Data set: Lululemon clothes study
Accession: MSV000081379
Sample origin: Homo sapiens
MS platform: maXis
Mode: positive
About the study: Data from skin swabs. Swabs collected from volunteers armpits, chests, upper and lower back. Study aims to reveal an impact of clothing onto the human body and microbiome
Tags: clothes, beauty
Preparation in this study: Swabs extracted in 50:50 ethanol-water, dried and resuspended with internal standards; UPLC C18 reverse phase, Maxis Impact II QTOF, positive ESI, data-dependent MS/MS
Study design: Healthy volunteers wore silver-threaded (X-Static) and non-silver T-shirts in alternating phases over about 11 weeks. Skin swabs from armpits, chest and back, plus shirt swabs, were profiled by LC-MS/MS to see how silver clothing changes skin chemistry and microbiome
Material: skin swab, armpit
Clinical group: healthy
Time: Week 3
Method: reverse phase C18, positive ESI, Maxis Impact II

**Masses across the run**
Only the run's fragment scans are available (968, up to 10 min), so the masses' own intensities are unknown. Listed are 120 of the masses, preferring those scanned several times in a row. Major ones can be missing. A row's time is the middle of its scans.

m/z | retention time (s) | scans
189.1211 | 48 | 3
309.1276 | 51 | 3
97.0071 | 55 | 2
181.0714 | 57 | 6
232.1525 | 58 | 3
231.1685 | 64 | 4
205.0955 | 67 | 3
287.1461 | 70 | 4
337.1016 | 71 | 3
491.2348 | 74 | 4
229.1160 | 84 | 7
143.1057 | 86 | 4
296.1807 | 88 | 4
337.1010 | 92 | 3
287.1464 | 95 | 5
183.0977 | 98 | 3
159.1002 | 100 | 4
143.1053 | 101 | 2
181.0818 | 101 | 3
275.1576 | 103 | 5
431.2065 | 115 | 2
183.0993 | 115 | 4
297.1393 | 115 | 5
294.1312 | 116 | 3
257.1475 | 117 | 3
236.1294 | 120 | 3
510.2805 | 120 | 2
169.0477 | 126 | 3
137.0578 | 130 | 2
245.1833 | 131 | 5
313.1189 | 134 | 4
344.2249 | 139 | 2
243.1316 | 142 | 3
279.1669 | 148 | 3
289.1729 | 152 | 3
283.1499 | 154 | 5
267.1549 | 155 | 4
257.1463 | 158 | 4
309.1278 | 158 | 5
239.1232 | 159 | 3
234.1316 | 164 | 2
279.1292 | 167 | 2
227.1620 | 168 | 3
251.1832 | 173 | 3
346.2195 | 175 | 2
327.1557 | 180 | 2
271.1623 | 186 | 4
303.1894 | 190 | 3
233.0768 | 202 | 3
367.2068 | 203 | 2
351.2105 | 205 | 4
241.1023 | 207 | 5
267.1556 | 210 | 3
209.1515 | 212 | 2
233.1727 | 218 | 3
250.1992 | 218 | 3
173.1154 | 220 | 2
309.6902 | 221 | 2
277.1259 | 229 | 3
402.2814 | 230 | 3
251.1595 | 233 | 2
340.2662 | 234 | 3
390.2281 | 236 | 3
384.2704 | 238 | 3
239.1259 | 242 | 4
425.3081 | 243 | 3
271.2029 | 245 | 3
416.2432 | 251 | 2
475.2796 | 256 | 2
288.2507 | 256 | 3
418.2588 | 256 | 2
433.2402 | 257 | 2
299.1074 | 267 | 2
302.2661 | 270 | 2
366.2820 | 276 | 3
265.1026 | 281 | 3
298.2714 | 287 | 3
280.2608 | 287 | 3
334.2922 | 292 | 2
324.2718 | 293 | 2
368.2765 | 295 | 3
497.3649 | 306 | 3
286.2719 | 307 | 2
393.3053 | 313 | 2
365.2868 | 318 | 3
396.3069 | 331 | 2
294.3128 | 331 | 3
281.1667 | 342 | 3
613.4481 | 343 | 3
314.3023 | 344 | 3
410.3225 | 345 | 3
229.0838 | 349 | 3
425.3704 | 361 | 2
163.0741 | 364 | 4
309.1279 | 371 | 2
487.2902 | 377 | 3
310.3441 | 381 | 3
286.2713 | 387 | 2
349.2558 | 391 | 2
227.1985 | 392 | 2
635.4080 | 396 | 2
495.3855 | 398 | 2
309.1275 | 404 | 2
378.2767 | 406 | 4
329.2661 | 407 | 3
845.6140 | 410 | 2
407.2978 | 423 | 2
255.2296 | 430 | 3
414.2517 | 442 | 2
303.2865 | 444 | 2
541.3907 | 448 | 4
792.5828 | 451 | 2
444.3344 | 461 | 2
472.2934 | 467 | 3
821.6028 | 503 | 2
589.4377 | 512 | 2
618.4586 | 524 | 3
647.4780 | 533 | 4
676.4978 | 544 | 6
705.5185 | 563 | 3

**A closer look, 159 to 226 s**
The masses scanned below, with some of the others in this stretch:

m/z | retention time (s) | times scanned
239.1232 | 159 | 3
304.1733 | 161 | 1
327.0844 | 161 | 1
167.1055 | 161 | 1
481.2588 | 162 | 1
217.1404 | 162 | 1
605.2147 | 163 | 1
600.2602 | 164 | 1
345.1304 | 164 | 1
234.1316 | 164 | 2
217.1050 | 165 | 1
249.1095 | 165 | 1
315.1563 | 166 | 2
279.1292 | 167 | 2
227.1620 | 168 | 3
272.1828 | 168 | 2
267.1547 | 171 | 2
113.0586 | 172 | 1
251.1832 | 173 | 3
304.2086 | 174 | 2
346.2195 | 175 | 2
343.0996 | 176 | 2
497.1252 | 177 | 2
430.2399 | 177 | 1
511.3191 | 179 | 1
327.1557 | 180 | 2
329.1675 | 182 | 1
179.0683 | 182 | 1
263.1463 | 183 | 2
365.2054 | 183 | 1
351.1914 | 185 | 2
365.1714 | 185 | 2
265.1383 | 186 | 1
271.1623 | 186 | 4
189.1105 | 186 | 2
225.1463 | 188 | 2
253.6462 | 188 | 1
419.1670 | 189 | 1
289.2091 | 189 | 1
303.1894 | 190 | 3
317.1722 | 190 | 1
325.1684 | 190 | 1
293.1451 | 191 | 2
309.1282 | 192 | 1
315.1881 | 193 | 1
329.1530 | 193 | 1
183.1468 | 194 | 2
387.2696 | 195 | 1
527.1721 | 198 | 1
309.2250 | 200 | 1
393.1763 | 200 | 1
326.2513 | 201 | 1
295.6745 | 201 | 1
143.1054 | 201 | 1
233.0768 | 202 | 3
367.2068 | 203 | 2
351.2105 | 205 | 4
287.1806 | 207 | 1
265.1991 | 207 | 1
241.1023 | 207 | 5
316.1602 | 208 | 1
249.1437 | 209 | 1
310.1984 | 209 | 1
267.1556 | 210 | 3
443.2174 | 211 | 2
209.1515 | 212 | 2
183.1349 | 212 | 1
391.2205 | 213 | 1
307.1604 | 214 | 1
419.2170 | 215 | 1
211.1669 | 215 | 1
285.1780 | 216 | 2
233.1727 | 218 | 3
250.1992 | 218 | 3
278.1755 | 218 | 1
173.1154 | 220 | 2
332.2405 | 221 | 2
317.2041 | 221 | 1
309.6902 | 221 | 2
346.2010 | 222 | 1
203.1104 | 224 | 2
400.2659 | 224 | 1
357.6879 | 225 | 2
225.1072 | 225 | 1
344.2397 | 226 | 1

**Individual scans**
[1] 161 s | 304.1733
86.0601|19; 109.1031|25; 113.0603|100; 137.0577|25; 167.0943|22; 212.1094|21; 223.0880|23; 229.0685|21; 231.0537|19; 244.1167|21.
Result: Ion formula probably C14H26NO6+. The call may need more than this one scan. Some main peaks are unassigned, so the spectrum may be mixed.

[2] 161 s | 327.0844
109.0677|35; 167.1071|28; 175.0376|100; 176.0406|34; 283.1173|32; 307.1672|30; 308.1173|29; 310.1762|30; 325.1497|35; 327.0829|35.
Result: Ion formula probably C18H15O6+. This scan alone may not settle the call. Some main peaks are unassigned, so the spectrum may be mixed.

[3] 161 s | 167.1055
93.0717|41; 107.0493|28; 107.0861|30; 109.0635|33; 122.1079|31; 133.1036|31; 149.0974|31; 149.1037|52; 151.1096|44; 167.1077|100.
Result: Ion formula probably C10H15O2+.

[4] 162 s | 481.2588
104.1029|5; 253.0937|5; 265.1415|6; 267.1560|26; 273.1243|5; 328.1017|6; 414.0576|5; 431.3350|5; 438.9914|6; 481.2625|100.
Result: The ion is C20H42NaO11+. Another ion of the same compound would help confirm this.

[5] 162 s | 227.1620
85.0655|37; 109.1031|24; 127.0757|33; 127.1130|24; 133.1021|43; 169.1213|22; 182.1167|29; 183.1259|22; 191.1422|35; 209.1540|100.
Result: The ion is C13H23O3+. This scan alone may not settle the call. Some main peaks are unassigned, so the spectrum may be mixed.

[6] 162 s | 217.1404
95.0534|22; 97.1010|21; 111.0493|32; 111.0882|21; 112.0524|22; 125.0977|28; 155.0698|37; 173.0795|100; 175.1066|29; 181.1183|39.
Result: Neutral losses: 2 H2O to 181.1183.

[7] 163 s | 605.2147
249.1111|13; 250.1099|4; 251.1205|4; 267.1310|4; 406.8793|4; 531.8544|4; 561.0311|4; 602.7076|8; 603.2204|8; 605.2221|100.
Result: Ion formula probably C28H38NaO13+. This scan alone may not settle the call.

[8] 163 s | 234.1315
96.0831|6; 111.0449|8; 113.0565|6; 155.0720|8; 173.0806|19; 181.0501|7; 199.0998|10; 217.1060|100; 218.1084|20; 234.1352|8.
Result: [M+NH4]+ of C10H16O5; best candidate, uncertain: Lactone G (AA-DEG), O=C1CCCCC(=O)OCCOCCO1. This scan alone may not settle the call. (p = 0.60).
Chance of each structure for C10H16O5 [M+NH4]+:
  Lactone G (AA-DEG), O=C1CCCCC(=O)OCCOCCO1 (0.60)
  6-(2-ethenoxyethoxy)-6-oxohexanoic acid, C=COCCOC(=O)CCCCC(=O)O (0.03)
  not listed (0.37)
Peak formulas, by exact mass:
  m/z 111.0449 C6H7O2+
  m/z 155.0720 C8H11O3+
  m/z 173.0806 C8H13O4+ loss of C2H7NO
  m/z 217.1060 C10H17O5+ loss of NH3
  m/z 234.1352 C10H20NO5+ precursor

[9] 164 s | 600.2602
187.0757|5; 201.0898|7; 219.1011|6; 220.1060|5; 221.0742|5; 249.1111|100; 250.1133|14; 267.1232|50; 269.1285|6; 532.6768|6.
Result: [M+NH4]+ of C28H38O13; probably Lyoniresinol 9'-glucoside, COc1cc(C2c3c(cc(OC)c(O)c3OC)CC(CO)C2COC2OC(CO)C(O)C(O)C2O)cc(OC)c1O or a near isomer. (p = 0.89).
Chance of each structure for C28H38O13 [M+NH4]+:
  Lyoniresinol 9'-glucoside, COc1cc(C2c3c(cc(OC)c(O)c3OC)CC(CO)C2COC2OC(CO)C(O)C(O)C2O)cc(OC)c1O (0.26)
  COc1cc(C2c3c(cc(OC)c(OC)c3O)CC(COC3OC(CO)C(O)C(O)C3O)C2CO)cc(O)c1OC (0.09)
  Lyoniresinol 9-glucoside, COc1cc(C2c3c(cc(OC)c(O)c3OC)CC(COC3OC(CO)C(O)C(O)C3O)C2CO)cc(OC)c1O (0.05)
  not listed (0.60)
Peak formulas, by exact mass:
  m/z 187.0757 C12H11O2+
  m/z 201.0898 C13H13O2+
  m/z 219.1011 C13H15O3+
  m/z 249.1111 C14H17O4+
  m/z 267.1232 C14H19O5+

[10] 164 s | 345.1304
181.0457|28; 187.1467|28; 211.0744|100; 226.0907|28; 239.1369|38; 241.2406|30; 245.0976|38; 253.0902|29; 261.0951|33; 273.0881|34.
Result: Ion formula probably C19H21O6+. This scan alone may not settle the call. Some main peaks are unassigned, so the spectrum may be mixed.

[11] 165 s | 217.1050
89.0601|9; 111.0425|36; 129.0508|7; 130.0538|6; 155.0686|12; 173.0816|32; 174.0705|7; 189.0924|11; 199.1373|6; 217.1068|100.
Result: Elutes with scan 8, and together they fit one molecule, C10H16O5, as [M+NH4]+ there and [M+H]+ here. Without that clue: [M+Na]+ of C9H14N4O; best candidate, uncertain: Azimexon, CC(C)(N1CC1C#N)N1CC1C(N)=O.

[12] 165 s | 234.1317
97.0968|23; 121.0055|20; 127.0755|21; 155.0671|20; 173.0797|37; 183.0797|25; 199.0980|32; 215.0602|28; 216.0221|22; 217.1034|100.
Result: The ion is C10H20NO5+.

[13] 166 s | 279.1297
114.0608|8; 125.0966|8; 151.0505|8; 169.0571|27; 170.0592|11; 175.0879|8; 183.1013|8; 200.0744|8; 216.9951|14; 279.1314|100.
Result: Likely formula C12H20N2O4 ([M+Na]+, ion C12H20N2NaO4+). (p = 0.92). Likely class: Carboxylic acids and derivatives. Another ion of the same compound would help confirm this.
Peak formulas, by exact mass:
  m/z 125.0966 C8H13O+
  m/z 169.0571 C5H10N2NaO3+
  m/z 175.0879 C10H11N2O+
  m/z 279.1314 C12H20N2NaO4+ precursor

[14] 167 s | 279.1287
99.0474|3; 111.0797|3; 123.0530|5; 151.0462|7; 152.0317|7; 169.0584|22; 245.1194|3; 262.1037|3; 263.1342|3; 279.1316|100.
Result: Likely formula C12H20N2O4 ([M+Na]+, ion C12H20N2NaO4+). (p = 0.90). Likely class: Carboxylic acids and derivatives. Another ion of the same compound would help confirm this.
Peak formulas, by exact mass:
  m/z 123.0530 C4H8N2NaO+
  m/z 151.0462 C5H8N2NaO2+
  m/z 152.0317 C5H7NNaO3+
  m/z 169.0584 C5H10N2NaO3+
  m/z 262.1037 C12H17NNaO4+ loss of NH3
  m/z 279.1316 C12H20N2NaO4+ precursor

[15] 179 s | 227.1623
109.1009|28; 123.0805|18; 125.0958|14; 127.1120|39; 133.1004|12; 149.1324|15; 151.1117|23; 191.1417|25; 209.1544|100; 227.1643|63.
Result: The ion is C13H23O3+. (p = 1.00).
Peak formulas, by exact mass:
  m/z 109.1009 C8H13+
  m/z 123.0805 C8H11O+
  m/z 125.0958 C8H13O+
  m/z 127.1120 C8H15O+
  m/z 133.1004 C10H13+
  m/z 149.1324 C11H17+ loss of C2H6O3
  m/z 151.1117 C10H15O+ loss of C3H8O2
  m/z 191.1417 C13H19O+ loss of 2 H2O
  m/z 209.1544 C13H21O2+ loss of H2O
  m/z 227.1643 C13H23O3+ precursor

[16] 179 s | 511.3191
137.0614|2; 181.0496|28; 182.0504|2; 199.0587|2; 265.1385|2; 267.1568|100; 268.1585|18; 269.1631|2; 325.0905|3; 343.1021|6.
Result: The ion is C26H48NaO8+. (p = 0.98).
Peak formulas, by exact mass:
  m/z 181.0496 C9H9O4+

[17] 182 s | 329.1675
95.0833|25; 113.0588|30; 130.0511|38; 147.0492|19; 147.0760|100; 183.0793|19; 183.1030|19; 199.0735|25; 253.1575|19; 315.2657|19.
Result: Ion formula probably C15H25N2O6+. This scan alone may not settle the call.

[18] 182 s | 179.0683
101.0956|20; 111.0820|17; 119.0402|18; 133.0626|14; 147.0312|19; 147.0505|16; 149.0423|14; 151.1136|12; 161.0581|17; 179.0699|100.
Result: The ion is C10H11O3+. This scan alone may not settle the call.

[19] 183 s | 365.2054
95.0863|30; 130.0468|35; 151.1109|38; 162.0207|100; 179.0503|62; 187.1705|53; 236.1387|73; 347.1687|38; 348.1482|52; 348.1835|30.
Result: By mass alone: 95.0863 C7H11+.

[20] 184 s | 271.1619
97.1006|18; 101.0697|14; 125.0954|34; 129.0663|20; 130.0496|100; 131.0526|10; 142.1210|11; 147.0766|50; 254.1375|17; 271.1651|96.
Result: The ion is C13H23N2O4+. (p = 1.00). Likely class: Carboxylic acids and derivatives.
Peak formulas, by exact mass:
  m/z 97.1006 C7H13+
  m/z 101.0697 C4H9N2O+
  m/z 125.0954 C8H13O+
  m/z 129.0663 C5H9N2O2+
  m/z 130.0496 C5H8NO3+
  m/z 142.1210 C8H16NO+
  m/z 147.0766 C5H11N2O3+
  m/z 254.1375 C13H20NO4+ loss of NH3
  m/z 271.1651 C13H23N2O4+ precursor

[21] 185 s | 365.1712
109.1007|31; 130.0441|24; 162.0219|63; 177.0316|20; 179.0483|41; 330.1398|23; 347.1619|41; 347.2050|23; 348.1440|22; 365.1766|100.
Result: Ranked ion formulas (unconfirmed): C15H29N2O6S+, score 0.13. Neutral losses: NH3 to 348.1440, H2O to 347.1619.

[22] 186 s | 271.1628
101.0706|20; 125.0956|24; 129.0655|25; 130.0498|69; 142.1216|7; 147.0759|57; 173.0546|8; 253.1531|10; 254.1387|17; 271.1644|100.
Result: The ion is C13H23N2O4+. (p = 1.00). Likely class: Carboxylic acids and derivatives.
Peak formulas, by exact mass:
  m/z 101.0706 C4H9N2O+
  m/z 125.0956 C8H13O+
  m/z 129.0655 C5H9N2O2+
  m/z 130.0498 C5H8NO3+
  m/z 142.1216 C8H16NO+
  m/z 147.0759 C5H11N2O3+
  m/z 173.0546 C6H9N2O4+ loss of C7H14
  m/z 253.1531 C13H21N2O3+ loss of H2O
  m/z 254.1387 C13H20NO4+ loss of NH3
  m/z 271.1644 C13H23N2O4+ precursor

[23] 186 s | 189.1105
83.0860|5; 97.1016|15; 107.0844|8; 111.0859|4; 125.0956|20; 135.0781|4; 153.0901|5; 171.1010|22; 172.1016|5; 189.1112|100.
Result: Formula C9H16O4, ion [M+H]+. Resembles Azelaic acid (C(CCCC(=O)O)CCCC(=O)O) but not peak for peak; possibly an isomer. Lipid shorthand: FA 9:1;O2.
Peak formulas, by exact mass:
  m/z 83.0860 C6H11+
  m/z 97.1016 C7H13+ loss of C2H4O4
  m/z 107.0844 C8H11+
  m/z 125.0956 C8H13O+ loss of CH2O2 + H2O
  m/z 153.0901 C9H13O2+ loss of 2 H2O
  m/z 171.1010 C9H15O3+ loss of H2O
  m/z 189.1112 C9H17O4+ precursor

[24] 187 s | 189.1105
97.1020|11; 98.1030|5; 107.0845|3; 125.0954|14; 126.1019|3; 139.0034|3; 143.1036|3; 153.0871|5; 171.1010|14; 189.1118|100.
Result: The ion is C9H17O4+. (p = 0.98).
Chance of each structure for C9H16O4 [M+H]+:
  Azelaic acid, O=C(O)CCCCCCCC(=O)O (0.35)
  not listed (0.65)
Peak formulas, by exact mass:
  m/z 97.1020 C7H13+ loss of C2H4O4
  m/z 107.0845 C8H11+
  m/z 125.0954 C8H13O+ loss of CH2O2 + H2O
  m/z 171.1010 C9H15O3+ loss of H2O
  m/z 189.1118 C9H17O4+ precursor

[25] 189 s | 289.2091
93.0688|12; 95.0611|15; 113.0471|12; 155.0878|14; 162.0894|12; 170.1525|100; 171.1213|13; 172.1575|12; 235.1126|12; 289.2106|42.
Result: Unassigned.

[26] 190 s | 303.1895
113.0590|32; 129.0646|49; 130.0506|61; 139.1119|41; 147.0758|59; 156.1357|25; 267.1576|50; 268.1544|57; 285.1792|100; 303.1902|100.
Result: Likely formula C14H26N2O5 ([M+H]+, ion C14H27N2O5+). (p = 0.97). Likely class: Carboxylic acids and derivatives.
Chance of each structure for C14H26N2O5 [M+H]+:
  3-hydroxynonanoyl glutamine, CCCCCCC(O)CC(=O)NC(CCC(N)=O)C(=O)O (in silico) (0.13)
  not listed (0.87)
Peak formulas, by exact mass:
  m/z 113.0590 C6H9O2+
  m/z 129.0646 C5H9N2O2+
  m/z 130.0506 C5H8NO3+
  m/z 139.1119 C9H15O+
  m/z 147.0758 C5H11N2O3+
  m/z 268.1544 C14H22NO4+ loss of H2O + NH3
  m/z 285.1792 C14H25N2O4+ loss of H2O
  m/z 303.1902 C14H27N2O5+ precursor

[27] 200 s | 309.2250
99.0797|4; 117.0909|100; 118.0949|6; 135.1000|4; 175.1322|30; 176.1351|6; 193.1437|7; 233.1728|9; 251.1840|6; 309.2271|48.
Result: Likely formula C15H32O6 ([M+H]+, ion C15H33O6+). (p = 0.98). Likely class: Organooxygen compounds.
Chance of each structure for C15H32O6 [M+H]+:
  PPG (5), CC(O)COC(C)COC(C)COC(C)COC(C)CO (0.20)
  OCCCOCCCOCCCOCCCOCCCO (0.10)
  CC(O)COCC(C)OC(C)COCC(C)OC(C)CO (0.08)
  CC(O)COC(C)COCC(C)OCC(C)OCC(C)O (0.05)
  CC(O)COCC(C)OCC(C)OCC(C)OCC(C)O (in silico) (0.03)
  not listed (0.54)
Peak formulas, by exact mass:
  m/z 99.0797 C6H11O+
  m/z 117.0909 C6H13O2+
  m/z 135.1000 C6H15O3+
  m/z 175.1322 C9H19O3+
  m/z 193.1437 C9H21O4+
  m/z 233.1728 C12H25O4+ loss of C3H8O2
  m/z 251.1840 C12H27O5+ loss of C3H6O
  m/z 309.2271 C15H33O6+ precursor

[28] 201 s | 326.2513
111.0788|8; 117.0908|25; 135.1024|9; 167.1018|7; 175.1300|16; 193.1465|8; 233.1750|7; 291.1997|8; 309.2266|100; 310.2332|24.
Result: Elutes with scan 27, and the two masses fit one molecule, C15H32O6, as [M+H]+ there and [M+NH4]+ here. Going by this scan only: Ranked ion formulas (unconfirmed): C19H36NOS+, score 0.11. Neutral losses: NH3 to 309.2266.

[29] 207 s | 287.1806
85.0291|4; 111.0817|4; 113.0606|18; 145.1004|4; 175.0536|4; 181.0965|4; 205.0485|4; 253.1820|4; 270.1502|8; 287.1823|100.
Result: Ranked ion formulas (unconfirmed): C14H27N2O2S+, score 0.41. By mass alone: 85.0291 C4H5O2+.

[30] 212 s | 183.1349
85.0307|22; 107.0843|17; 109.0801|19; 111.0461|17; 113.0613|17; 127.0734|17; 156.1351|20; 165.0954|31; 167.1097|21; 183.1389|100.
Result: Neutral losses: C4H8 to 127.0734.

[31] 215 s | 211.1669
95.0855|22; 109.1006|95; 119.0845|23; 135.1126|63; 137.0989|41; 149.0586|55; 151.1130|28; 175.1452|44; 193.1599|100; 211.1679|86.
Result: The ion is C13H23O2+. This scan alone may not settle the call.

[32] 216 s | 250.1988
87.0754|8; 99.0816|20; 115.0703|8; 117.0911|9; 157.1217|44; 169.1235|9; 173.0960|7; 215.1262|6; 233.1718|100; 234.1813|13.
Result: Ion formula probably C12H28NO4+. Another ion of the same compound would help confirm this.

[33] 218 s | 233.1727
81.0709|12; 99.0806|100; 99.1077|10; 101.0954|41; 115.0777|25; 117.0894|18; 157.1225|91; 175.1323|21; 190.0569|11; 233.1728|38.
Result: The ion is C12H25O4+. (p = 0.99).
Peak formulas, by exact mass:
  m/z 81.0709 C6H9+
  m/z 99.0806 C6H11O+
  m/z 101.0954 C6H13O+
  m/z 117.0894 C6H13O2+
  m/z 157.1225 C9H17O2+ loss of C3H8O2
  m/z 175.1323 C9H19O3+ loss of C3H6O
  m/z 233.1728 C12H25O4+ precursor

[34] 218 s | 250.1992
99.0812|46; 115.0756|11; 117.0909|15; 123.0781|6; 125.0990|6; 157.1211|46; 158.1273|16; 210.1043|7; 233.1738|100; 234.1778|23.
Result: Likely formula C12H24O4 ([M+NH4]+, ion C12H28NO4+). (p = 0.93).
Peak formulas, by exact mass:
  m/z 99.0812 C6H11O+
  m/z 115.0756 C6H11O2+
  m/z 117.0909 C6H13O2+
  m/z 157.1211 C9H17O2+
  m/z 233.1738 C12H25O4+ loss of NH3

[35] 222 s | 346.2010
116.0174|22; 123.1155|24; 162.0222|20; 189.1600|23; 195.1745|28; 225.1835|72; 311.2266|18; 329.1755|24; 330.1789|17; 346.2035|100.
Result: Neutral losses: NH3 to 329.1755.

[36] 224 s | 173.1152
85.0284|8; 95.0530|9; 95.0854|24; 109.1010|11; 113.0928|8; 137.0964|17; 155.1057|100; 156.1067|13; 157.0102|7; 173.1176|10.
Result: Likely formula C9H16O3 ([M+H]+, ion C9H17O3+). (p = 0.96).
Chance of each structure for C9H16O3 [M+H]+:
  Hexacyclonate, O=C(O)CC1(CO)CCCCC1 (0.24)
  6-(2-hydroxybutyl)oxan-2-one, CCC(O)CC1CCCC(=O)O1 (0.09)
  FA 9:1+1O, O=CCCCCCCCC(=O)O (0.08)
  8-oxo-nonanoic acid, CC(=O)CCCCCCC(=O)O (0.07)
  not listed (0.52)
Peak formulas, by exact mass:
  m/z 85.0284 C4H5O2+ loss of C5H12O
  m/z 95.0854 C7H11+ loss of C2H6O3
  m/z 109.1010 C8H13+ loss of CH2O2 + H2O
  m/z 137.0964 C9H13O+ loss of 2 H2O
  m/z 155.1057 C9H15O2+ loss of H2O
  m/z 173.1176 C9H17O3+ precursor

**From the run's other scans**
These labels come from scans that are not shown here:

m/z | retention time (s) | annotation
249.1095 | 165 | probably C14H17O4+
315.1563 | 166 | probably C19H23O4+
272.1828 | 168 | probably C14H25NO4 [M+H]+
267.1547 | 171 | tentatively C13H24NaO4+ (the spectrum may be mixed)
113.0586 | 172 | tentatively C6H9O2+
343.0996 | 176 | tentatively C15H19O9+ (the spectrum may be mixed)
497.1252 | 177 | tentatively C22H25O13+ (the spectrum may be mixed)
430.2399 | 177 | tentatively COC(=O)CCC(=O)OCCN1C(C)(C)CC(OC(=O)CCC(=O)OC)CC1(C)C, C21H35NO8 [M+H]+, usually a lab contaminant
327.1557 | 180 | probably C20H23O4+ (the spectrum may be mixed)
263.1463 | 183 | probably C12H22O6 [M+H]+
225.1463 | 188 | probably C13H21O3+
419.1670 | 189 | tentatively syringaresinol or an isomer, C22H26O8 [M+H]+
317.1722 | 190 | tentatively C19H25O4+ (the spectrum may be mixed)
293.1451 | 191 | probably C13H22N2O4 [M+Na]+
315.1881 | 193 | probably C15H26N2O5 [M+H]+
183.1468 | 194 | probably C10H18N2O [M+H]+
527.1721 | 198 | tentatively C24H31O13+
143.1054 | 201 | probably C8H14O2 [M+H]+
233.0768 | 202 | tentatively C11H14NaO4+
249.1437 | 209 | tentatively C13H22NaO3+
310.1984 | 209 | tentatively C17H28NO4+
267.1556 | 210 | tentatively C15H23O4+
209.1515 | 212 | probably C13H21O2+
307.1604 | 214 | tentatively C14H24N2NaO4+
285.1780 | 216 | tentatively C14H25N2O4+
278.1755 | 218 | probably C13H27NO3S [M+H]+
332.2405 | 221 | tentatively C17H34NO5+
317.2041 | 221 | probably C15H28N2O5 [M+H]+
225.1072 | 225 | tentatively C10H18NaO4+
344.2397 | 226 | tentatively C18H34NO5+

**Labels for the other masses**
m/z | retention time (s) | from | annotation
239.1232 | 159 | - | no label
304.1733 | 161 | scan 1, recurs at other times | tentatively C14H26NO6+ (the spectrum may be mixed) (perhaps background, or a peak's tail)
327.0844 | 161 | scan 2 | tentatively C18H15O6+ (the spectrum may be mixed)
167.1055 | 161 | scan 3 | tentatively C10H15O2+
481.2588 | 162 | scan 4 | probably C20H42NaO11+
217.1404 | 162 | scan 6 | no label
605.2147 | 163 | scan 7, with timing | probably [M+Na]+ of the molecule that gives 600.2602 (likely Lyoniresinol 9'-glucoside or an isomer)
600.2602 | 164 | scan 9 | likely Lyoniresinol 9'-glucoside or an isomer, C28H38O13 [M+NH4]+
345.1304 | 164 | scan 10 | tentatively C19H21O6+ (the spectrum may be mixed)
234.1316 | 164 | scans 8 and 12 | tentatively Lactone G (AA-DEG), C10H16O5 [M+NH4]+, usually a lab contaminant
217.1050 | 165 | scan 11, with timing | tentatively Azimexon, C9H14N4O [M+Na]+, though it may just be [M+H]+ of the molecule that gives 234.1316 (tentatively Lactone G (AA-DEG)), usually a lab contaminant
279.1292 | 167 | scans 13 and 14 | probably C12H20N2O4 [M+Na]+
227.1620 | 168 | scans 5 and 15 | probably C13H23O3+ (the spectrum may be mixed)
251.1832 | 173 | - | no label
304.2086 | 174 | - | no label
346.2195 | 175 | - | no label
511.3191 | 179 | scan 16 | C26H48NaO8+
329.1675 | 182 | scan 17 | tentatively C15H25N2O6+
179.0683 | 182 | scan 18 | probably C10H11O3+
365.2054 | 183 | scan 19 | no label
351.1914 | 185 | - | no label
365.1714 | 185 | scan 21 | no label
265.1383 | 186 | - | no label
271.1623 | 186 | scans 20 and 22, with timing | probably [M+H]+ of the molecule that gives 293.1451 (C13H22N2O4)
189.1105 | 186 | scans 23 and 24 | tentatively Azelaic acid or an isomer, C9H16O4 [M+H]+
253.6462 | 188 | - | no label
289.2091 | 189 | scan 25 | no label
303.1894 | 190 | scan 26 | probably C14H26N2O5 [M+H]+
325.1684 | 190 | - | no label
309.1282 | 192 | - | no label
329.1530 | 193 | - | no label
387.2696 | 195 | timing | probably [2M+Na]+ of the molecule that gives 183.1468 (C10H18N2O)
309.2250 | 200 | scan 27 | probably C15H32O6 [M+H]+
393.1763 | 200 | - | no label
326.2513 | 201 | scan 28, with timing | probably [M+NH4]+ of the molecule that gives 309.2250 (C15H32O6)
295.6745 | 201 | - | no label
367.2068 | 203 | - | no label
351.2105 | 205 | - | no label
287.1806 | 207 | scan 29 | no label
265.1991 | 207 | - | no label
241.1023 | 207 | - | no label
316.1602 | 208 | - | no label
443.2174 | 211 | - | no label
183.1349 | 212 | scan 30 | no label
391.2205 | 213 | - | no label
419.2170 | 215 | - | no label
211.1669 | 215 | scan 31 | probably C13H23O2+
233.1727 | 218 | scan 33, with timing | probably [M+H]+ of the molecule that gives 250.1992 (C12H24O4)
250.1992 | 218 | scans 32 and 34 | probably C12H24O4 [M+NH4]+
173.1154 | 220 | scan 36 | probably C9H16O3 [M+H]+
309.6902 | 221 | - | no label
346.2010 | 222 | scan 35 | no label
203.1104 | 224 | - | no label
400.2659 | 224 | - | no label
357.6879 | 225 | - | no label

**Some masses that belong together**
- At 164 s, 2 masses probably come from one molecule, likely Lyoniresinol 9'-glucoside or an isomer (C28H38O13): 600.2602 [M+NH4]+ and 605.2147 [M+Na]+.
- At 191 s, 2 masses probably come from one molecule, C13H22N2O4: 293.1451 [M+Na]+ and 271.1623 [M+H]+.
- At 194 s, 2 masses probably come from one molecule, C10H18N2O: 183.1468 [M+H]+ and 387.2696 [2M+Na]+.
- At 200 s, 2 masses probably come from one molecule, C15H32O6: 309.2250 [M+H]+ and 326.2513 [M+NH4]+.
- At 218 s, 2 masses probably come from one molecule, C12H24O4: 250.1992 [M+NH4]+ and 233.1727 [M+H]+.